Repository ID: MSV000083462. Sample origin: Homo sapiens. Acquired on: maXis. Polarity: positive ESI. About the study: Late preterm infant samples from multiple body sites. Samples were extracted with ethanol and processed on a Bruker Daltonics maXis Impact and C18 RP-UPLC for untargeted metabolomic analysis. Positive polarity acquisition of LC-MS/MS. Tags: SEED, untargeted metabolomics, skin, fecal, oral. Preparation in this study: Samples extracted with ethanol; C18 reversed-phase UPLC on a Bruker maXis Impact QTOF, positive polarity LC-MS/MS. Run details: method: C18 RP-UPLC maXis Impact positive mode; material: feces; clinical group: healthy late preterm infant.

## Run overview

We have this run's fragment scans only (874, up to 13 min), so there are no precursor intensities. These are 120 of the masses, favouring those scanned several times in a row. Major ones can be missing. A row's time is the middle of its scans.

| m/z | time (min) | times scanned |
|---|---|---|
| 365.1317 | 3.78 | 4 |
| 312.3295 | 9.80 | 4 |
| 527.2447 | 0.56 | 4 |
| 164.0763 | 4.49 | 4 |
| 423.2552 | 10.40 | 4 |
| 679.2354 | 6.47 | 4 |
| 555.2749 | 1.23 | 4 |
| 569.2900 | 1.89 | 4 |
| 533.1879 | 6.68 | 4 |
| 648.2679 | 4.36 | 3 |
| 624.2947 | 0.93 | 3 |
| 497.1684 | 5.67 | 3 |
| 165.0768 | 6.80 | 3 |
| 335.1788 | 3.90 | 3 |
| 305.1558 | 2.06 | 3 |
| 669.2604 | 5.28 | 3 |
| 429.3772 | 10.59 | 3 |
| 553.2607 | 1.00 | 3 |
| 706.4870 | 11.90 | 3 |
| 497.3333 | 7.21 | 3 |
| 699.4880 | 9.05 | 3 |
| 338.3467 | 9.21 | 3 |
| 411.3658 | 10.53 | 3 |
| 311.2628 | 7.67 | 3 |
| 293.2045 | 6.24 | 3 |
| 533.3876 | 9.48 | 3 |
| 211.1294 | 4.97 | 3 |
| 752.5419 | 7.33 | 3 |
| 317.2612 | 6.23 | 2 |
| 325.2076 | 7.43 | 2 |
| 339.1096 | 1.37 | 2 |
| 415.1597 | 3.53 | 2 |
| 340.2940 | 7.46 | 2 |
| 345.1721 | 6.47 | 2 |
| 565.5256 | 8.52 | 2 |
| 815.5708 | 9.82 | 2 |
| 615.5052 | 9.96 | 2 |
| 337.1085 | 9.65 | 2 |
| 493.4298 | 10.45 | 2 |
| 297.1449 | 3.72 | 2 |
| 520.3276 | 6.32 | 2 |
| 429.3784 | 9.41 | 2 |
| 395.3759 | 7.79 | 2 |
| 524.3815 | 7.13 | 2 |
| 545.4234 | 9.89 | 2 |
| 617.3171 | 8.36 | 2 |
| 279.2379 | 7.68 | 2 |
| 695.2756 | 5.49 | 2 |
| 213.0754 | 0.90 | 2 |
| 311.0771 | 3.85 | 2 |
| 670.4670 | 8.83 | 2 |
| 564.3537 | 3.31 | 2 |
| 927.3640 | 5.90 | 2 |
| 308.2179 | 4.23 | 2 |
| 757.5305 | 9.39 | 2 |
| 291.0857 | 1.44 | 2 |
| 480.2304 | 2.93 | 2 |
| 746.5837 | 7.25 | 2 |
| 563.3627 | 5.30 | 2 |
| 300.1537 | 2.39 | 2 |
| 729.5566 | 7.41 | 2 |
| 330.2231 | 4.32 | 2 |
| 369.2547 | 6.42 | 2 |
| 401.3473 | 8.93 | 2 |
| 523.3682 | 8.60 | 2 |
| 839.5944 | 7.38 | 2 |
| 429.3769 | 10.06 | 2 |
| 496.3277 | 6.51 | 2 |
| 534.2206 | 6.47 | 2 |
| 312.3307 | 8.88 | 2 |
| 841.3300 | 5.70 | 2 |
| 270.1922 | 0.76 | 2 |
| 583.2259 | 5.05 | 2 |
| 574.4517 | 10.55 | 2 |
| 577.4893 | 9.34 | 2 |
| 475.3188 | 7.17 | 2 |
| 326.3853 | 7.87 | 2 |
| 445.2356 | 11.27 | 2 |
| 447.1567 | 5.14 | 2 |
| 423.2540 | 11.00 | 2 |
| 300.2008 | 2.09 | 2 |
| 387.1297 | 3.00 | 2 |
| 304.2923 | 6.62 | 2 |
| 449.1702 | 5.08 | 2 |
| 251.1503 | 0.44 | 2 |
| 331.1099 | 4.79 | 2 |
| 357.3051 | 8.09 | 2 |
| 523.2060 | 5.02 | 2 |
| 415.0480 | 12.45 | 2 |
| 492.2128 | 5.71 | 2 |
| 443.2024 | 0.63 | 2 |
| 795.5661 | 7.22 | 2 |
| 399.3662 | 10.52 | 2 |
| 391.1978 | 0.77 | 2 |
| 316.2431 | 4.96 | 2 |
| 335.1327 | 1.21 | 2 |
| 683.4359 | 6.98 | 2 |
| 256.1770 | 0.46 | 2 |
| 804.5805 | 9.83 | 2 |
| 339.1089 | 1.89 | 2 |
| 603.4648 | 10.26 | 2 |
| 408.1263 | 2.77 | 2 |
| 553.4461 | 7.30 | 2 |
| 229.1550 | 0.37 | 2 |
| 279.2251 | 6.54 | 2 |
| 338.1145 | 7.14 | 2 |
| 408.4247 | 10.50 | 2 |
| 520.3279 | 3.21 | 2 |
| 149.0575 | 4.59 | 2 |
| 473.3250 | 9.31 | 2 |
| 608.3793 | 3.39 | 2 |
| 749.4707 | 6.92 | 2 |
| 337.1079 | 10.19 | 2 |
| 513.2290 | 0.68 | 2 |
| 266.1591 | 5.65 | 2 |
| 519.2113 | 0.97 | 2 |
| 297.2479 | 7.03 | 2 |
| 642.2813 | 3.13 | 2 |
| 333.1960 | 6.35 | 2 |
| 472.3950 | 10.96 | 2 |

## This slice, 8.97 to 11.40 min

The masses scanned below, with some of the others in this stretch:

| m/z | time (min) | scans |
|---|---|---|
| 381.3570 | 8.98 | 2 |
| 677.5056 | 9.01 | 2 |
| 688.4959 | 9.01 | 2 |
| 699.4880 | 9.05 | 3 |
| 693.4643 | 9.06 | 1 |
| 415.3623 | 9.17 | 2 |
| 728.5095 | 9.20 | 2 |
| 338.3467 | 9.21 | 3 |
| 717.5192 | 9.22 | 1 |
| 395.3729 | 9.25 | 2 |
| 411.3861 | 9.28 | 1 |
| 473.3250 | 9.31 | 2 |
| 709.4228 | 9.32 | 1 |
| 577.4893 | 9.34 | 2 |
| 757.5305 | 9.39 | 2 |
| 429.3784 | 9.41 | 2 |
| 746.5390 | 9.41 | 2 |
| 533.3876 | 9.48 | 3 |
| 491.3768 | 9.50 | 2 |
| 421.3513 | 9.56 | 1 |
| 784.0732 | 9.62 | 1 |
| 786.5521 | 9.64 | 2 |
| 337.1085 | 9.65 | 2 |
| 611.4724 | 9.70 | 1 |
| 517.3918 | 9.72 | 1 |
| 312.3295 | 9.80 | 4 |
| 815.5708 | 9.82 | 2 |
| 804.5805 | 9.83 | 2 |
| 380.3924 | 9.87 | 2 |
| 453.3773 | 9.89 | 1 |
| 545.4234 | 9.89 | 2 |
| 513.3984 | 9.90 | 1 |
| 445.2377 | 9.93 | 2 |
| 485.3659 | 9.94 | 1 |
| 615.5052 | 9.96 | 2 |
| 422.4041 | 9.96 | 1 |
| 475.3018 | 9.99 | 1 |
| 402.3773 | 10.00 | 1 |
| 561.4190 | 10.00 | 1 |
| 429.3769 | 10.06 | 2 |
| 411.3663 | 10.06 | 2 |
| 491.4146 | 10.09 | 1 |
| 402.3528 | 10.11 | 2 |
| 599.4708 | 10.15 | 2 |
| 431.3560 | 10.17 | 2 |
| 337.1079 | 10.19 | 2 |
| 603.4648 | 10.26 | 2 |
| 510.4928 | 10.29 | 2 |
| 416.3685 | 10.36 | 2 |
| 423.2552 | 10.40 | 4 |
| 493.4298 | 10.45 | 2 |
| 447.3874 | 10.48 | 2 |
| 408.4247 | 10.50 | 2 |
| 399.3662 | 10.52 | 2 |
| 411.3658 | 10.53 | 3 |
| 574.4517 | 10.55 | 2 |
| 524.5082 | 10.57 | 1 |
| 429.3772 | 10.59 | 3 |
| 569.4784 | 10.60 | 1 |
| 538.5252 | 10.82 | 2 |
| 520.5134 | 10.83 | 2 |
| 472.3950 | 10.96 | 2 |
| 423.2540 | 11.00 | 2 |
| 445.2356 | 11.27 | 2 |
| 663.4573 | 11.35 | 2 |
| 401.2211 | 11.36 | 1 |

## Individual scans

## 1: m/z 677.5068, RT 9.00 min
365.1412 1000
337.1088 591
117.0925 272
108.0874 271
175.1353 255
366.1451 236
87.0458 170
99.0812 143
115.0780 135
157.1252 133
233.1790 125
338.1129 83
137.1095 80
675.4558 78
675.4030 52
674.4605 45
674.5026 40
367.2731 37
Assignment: Ion formula probably C37H70N2NaO7+. This scan alone may not settle the call.

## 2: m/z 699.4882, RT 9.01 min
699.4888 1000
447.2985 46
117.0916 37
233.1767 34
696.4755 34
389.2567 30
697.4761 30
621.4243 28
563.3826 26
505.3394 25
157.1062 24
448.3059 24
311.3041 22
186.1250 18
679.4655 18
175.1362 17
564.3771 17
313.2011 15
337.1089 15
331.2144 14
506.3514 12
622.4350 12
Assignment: Ion formula probably C39H72O8P+. This ion alone may not settle the call.

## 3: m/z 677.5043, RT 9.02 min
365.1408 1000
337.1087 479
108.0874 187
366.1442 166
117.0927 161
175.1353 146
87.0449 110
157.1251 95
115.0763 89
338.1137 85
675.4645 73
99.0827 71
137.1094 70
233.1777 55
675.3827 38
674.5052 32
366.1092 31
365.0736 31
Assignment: Ion formula probably C37H70N2NaO7+. This scan alone may not settle the call.

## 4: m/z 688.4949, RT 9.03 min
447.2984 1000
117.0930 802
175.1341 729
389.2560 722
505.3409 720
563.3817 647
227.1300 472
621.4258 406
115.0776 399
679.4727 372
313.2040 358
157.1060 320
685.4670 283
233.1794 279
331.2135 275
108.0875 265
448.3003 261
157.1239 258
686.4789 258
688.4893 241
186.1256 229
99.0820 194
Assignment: Ion formula probably C37H70NO10+. This ion alone may not settle the call. Confidence 0.68.
Assigned peaks: 99.0820 = C6H11O+; 175.1341 = C9H19O3+; 186.1256 = C13H16N+; 389.2560 = C20H37O7+; 447.2984 = C23H43O8+; 505.3409 = C26H49O9+; 563.3817 = C29H55O10+; 688.4893 = C37H70NO10+ (precursor)

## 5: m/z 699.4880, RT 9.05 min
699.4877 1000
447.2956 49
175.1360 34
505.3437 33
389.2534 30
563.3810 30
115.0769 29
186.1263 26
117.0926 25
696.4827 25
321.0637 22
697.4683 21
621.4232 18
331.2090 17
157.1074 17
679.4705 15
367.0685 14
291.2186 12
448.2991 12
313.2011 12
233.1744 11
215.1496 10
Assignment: Fragments with one fitting formula: 117.0926 C6H13O2+, 115.0769 C6H11O2+.

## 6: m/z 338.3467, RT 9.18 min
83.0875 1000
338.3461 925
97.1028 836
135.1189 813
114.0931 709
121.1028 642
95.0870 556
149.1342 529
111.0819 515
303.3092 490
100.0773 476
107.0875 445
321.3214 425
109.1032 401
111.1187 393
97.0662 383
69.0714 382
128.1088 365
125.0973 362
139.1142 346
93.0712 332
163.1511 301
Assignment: Mass differences fit NH3 to 321.3214, H2O + NH3 to 303.3092. Fragments with one fitting formula: 125.0973 C8H13O+, 111.0819 C7H11O+, 100.0773 C5H10NO+, 97.0662 C6H9O+, 95.0870 C7H11+, 93.0712 C7H9+, 69.0714 C5H9+.

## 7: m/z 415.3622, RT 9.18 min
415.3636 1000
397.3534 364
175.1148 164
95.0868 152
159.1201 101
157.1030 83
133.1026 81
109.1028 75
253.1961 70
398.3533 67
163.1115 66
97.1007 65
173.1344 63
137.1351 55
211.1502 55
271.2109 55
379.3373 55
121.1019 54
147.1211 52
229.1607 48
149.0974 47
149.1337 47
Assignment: Mass differences fit H2O to 397.3534, 2 H2O to 379.3373. Fragments with one fitting formula: 149.1337 C11H17+, 121.1019 C9H13+, 97.1007 C7H13+, 95.0868 C7H11+.

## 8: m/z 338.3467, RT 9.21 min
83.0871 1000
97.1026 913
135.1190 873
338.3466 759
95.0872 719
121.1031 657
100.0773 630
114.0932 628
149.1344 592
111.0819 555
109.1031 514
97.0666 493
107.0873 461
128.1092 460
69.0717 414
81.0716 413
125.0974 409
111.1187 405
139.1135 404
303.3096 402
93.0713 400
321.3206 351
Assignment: Mass differences fit NH3 to 321.3206, H2O + NH3 to 303.3096. Fragments with one fitting formula: 125.0974 C8H13O+, 111.0819 C7H11O+, 100.0773 C5H10NO+, 97.1026 C7H13+, 93.0713 C7H9+, 83.0871 C6H11+, 81.0716 C6H9+.

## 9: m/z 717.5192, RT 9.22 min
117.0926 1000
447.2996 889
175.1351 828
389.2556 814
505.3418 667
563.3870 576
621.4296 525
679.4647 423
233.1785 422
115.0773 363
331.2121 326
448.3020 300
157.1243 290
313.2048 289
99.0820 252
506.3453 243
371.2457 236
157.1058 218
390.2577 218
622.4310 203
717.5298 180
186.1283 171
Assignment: Fragments with one fitting formula: 117.0926 C6H13O2+, 99.0820 C6H11O+.

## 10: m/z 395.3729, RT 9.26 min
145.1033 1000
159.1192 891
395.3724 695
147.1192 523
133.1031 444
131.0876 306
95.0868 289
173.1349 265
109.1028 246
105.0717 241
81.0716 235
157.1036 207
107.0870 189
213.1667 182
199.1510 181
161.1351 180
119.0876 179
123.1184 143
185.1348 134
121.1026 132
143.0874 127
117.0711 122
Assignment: Fragments with one fitting formula: 123.1184 C9H15+, 121.1026 C9H13+, 109.1028 C8H13+, 107.0870 C8H11+, 95.0868 C7H11+, 81.0716 C6H9+.

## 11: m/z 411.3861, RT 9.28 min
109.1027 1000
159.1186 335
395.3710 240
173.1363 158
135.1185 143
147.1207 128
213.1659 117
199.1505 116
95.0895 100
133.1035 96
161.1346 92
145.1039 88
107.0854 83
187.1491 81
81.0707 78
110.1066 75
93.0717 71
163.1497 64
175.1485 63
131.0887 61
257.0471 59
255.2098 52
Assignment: Ion formula C26H51O3+; adduct and structure open. This scan alone may not settle the call. Some main peaks are unassigned, so the spectrum may be mixed.

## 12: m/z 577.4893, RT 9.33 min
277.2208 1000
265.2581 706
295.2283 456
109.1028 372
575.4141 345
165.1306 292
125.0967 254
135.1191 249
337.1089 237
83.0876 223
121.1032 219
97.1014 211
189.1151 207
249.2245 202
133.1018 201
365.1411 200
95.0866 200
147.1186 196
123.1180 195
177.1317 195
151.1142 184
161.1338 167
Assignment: Fragments with one fitting formula: 123.1180 C9H15+, 97.1014 C7H13+, 95.0866 C7H11+.

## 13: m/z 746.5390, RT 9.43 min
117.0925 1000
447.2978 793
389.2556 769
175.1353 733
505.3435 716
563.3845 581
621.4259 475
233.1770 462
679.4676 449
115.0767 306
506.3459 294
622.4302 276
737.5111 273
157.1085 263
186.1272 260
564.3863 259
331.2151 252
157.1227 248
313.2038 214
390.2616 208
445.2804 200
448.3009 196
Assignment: Fragments with one fitting formula: 117.0925 C6H13O2+, 115.0767 C6H11O2+.

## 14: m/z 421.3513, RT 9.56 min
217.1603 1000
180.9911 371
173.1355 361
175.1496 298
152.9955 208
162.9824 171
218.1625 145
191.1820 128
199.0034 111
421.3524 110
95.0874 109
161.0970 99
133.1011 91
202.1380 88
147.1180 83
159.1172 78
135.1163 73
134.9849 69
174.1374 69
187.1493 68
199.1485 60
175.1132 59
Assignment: Ion formula probably C30H45O+. This scan alone may not settle the call. Some main peaks are unassigned, so the spectrum may be mixed.

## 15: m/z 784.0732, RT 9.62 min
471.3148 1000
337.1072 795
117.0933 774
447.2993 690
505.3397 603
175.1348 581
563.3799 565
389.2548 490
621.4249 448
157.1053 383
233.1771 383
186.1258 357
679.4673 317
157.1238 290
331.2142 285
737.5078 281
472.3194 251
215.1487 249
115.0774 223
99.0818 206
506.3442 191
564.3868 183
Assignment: Fragments with one fitting formula: 99.0818 C6H11O+.

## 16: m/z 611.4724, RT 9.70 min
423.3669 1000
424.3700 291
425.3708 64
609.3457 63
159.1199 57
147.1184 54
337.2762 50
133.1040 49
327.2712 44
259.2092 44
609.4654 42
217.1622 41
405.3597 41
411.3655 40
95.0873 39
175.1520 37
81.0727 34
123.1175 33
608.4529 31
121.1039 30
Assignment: Ion formula probably C39H63O5+. This scan alone may not settle the call. Some main peaks are unassigned, so the spectrum may be mixed.

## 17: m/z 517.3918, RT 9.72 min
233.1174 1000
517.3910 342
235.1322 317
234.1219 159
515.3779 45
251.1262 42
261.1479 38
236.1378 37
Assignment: C30H54NaO5+; most likely C30H54O5 as [M+Na]+. No structure assigned. This scan alone may not settle the call. Confidence 0.79.
Assigned peaks: 233.1174 = C14H17O3+; 517.3910 = C30H54NaO5+ (precursor)

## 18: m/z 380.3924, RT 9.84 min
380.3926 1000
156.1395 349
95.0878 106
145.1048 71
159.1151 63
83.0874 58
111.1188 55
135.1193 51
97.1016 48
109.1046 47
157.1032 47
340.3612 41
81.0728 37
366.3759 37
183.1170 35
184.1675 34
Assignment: Fragments with one fitting formula: 156.1395 C9H18NO+, 97.1016 C7H13+.

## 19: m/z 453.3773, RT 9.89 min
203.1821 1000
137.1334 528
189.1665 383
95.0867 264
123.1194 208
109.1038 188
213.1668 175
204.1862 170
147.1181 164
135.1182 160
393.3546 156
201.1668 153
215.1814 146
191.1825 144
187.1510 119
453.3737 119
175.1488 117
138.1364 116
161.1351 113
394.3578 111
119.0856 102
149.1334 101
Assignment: Mass differences fit C2H4O2 to 393.3546. Fragments with one fitting formula: 149.1334 C11H17+, 137.1334 C10H17+, 135.1182 C10H15+, 95.0867 C7H11+.

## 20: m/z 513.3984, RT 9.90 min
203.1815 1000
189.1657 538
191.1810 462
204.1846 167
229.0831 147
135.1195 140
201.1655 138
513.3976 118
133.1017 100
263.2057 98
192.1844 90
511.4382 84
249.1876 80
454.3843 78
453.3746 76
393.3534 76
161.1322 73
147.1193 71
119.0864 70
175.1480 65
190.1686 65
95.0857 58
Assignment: Ion formula probably C33H53O4+. Some main peaks are unassigned, so the spectrum may be mixed.

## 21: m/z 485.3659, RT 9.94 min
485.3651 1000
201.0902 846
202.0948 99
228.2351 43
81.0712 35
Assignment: Ion formula probably C31H49O4+. Confidence 0.51.
Assigned peaks: 81.0712 = C6H9+; 201.0902 = C13H13O2+; 485.3651 = C31H49O4+ (precursor)

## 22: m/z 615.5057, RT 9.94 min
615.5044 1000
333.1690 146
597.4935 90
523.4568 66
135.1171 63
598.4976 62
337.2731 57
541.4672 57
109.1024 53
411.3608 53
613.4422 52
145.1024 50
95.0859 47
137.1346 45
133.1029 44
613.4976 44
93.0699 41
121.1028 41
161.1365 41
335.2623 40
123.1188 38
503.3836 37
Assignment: Mass differences fit H2O to 597.4935. Fragments with one fitting formula: 135.1171 C10H15+, 109.1024 C8H13+, 95.0859 C7H11+.

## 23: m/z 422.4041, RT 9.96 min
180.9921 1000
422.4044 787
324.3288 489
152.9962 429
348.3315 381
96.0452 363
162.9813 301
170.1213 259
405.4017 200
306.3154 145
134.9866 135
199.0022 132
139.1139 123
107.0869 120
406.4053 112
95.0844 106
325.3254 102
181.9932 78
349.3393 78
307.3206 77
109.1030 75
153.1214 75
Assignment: Fragments with one fitting formula: 107.0869 C8H11+.

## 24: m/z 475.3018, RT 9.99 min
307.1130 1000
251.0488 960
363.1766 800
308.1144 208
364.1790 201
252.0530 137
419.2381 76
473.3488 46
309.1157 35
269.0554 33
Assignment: C28H44O4P+; most likely C28H43O4P as [M+H]+. No structure assigned. Some main peaks are unassigned, so the spectrum may be mixed.

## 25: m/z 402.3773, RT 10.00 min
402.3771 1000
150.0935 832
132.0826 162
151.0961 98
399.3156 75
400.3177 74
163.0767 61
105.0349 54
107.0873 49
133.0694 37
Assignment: Ion formula probably C27H48NO+. This scan alone may not settle the call.

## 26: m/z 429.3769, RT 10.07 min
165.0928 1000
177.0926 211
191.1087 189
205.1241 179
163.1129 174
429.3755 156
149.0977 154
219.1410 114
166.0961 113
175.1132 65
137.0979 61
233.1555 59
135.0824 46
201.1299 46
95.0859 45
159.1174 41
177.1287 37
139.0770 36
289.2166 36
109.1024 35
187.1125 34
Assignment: Ion formula C29H49O2+; adduct and structure open. This scan alone may not settle the call. Some main peaks are unassigned, so the spectrum may be mixed.

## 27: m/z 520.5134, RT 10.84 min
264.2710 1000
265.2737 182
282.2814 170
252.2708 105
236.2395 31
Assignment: [M+H-H2O]+ of Cer 18:1;O2/16:0, C34H67NO3; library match, given at the level the spectrum supports.
Assigned peaks: 252.2708 = C17H34N+; 282.2814 = C18H36NO+

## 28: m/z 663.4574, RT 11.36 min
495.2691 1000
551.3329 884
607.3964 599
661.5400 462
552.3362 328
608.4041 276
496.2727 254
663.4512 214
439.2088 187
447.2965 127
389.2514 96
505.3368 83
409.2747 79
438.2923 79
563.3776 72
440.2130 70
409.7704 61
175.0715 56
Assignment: Formula C42H63O4P, ion [M+H]+. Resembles Tris(2,4-di-tert-butylphenyl)phosphate (CC(C)(C)c1ccc(OP(=O)(Oc2ccc(C(C)(C)C)cc2C(C)(C)C)Oc2ccc(C(C)(C)C)cc2C(C)(C)C)c(C(C)(C)C)c1) but not peak for peak; possibly an isomer. Belongs to Organic phosphoric acids and derivatives.
Assigned peaks: 495.2691 = C30H40O4P+; 551.3329 = C34H48O4P+; 607.3964 = C38H56O4P+ (loss of C4H8); 663.4512 = C42H64O4P+ (precursor)

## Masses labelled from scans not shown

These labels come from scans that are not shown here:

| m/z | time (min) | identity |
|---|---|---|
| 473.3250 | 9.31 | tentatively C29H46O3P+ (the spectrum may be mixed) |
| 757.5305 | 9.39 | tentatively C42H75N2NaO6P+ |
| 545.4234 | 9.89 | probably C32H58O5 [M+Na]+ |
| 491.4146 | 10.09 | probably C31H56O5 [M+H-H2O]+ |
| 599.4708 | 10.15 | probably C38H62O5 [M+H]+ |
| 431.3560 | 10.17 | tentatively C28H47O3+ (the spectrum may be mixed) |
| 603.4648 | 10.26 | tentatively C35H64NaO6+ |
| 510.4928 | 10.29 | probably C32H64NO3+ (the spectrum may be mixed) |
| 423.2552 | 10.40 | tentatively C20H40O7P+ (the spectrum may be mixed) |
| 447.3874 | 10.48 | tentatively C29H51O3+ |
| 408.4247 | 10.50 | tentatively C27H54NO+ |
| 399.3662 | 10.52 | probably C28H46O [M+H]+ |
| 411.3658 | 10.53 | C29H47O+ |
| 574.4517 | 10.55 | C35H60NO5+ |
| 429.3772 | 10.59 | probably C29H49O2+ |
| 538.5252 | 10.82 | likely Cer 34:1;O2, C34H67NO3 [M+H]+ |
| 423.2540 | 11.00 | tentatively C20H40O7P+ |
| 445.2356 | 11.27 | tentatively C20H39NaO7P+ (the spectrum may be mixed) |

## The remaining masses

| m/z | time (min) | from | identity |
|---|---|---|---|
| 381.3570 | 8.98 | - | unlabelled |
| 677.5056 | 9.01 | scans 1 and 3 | tentatively C37H70N2NaO7+ |
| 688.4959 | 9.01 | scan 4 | tentatively C37H70NO10+ |
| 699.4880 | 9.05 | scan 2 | tentatively C39H72O8P+ |
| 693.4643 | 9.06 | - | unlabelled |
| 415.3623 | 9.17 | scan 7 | unlabelled |
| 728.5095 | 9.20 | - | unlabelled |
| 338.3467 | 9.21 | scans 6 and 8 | unlabelled |
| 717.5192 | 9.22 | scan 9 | unlabelled |
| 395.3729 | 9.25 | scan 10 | unlabelled |
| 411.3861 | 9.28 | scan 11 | probably C26H51O3+ (the spectrum may be mixed) |
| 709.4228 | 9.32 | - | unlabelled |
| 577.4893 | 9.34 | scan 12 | unlabelled |
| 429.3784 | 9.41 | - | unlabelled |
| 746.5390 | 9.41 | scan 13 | unlabelled |
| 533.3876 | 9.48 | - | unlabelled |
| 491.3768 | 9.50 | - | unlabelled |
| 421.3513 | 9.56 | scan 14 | tentatively C30H45O+ (the spectrum may be mixed) |
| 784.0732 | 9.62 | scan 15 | unlabelled |
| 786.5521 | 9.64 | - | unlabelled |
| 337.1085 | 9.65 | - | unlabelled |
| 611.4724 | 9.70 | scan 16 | tentatively C39H63O5+ (the spectrum may be mixed) |
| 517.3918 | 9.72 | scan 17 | probably C30H54O5 [M+Na]+ |
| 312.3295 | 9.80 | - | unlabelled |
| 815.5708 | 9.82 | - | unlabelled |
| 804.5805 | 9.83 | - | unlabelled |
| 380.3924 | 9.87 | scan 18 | unlabelled |
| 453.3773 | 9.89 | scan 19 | unlabelled |
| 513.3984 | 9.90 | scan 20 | tentatively C33H53O4+ (the spectrum may be mixed) |
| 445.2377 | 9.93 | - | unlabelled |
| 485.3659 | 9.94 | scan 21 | tentatively C31H49O4+ |
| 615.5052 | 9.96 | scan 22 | unlabelled |
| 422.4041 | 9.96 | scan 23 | unlabelled |
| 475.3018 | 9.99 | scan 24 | probably C28H43O4P [M+H]+ (the spectrum may be mixed) |
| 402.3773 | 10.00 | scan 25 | tentatively C27H48NO+ |
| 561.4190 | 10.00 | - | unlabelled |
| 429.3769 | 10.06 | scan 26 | probably C29H49O2+ (the spectrum may be mixed) |
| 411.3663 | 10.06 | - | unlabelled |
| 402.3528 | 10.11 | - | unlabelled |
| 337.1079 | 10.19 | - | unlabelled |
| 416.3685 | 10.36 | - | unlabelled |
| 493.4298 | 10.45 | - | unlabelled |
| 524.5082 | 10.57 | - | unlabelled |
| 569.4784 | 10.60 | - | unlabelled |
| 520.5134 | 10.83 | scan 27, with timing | probably [M+H-H2O]+ of the molecule that gives 538.5252 (likely Cer 34:1;O2) |
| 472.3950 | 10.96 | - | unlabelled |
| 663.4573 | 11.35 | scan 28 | tentatively Tris(2,4-di-tert-butylphenyl)phosphate or an isomer, C42H63O4P [M+H]+, usually a lab contaminant |
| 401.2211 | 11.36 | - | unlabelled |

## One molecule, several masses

- At 10.82 min, 2 masses probably come from one molecule, likely Cer 34:1;O2 (C34H67NO3): 538.5252 [M+H]+ and 520.5134 [M+H-H2O]+.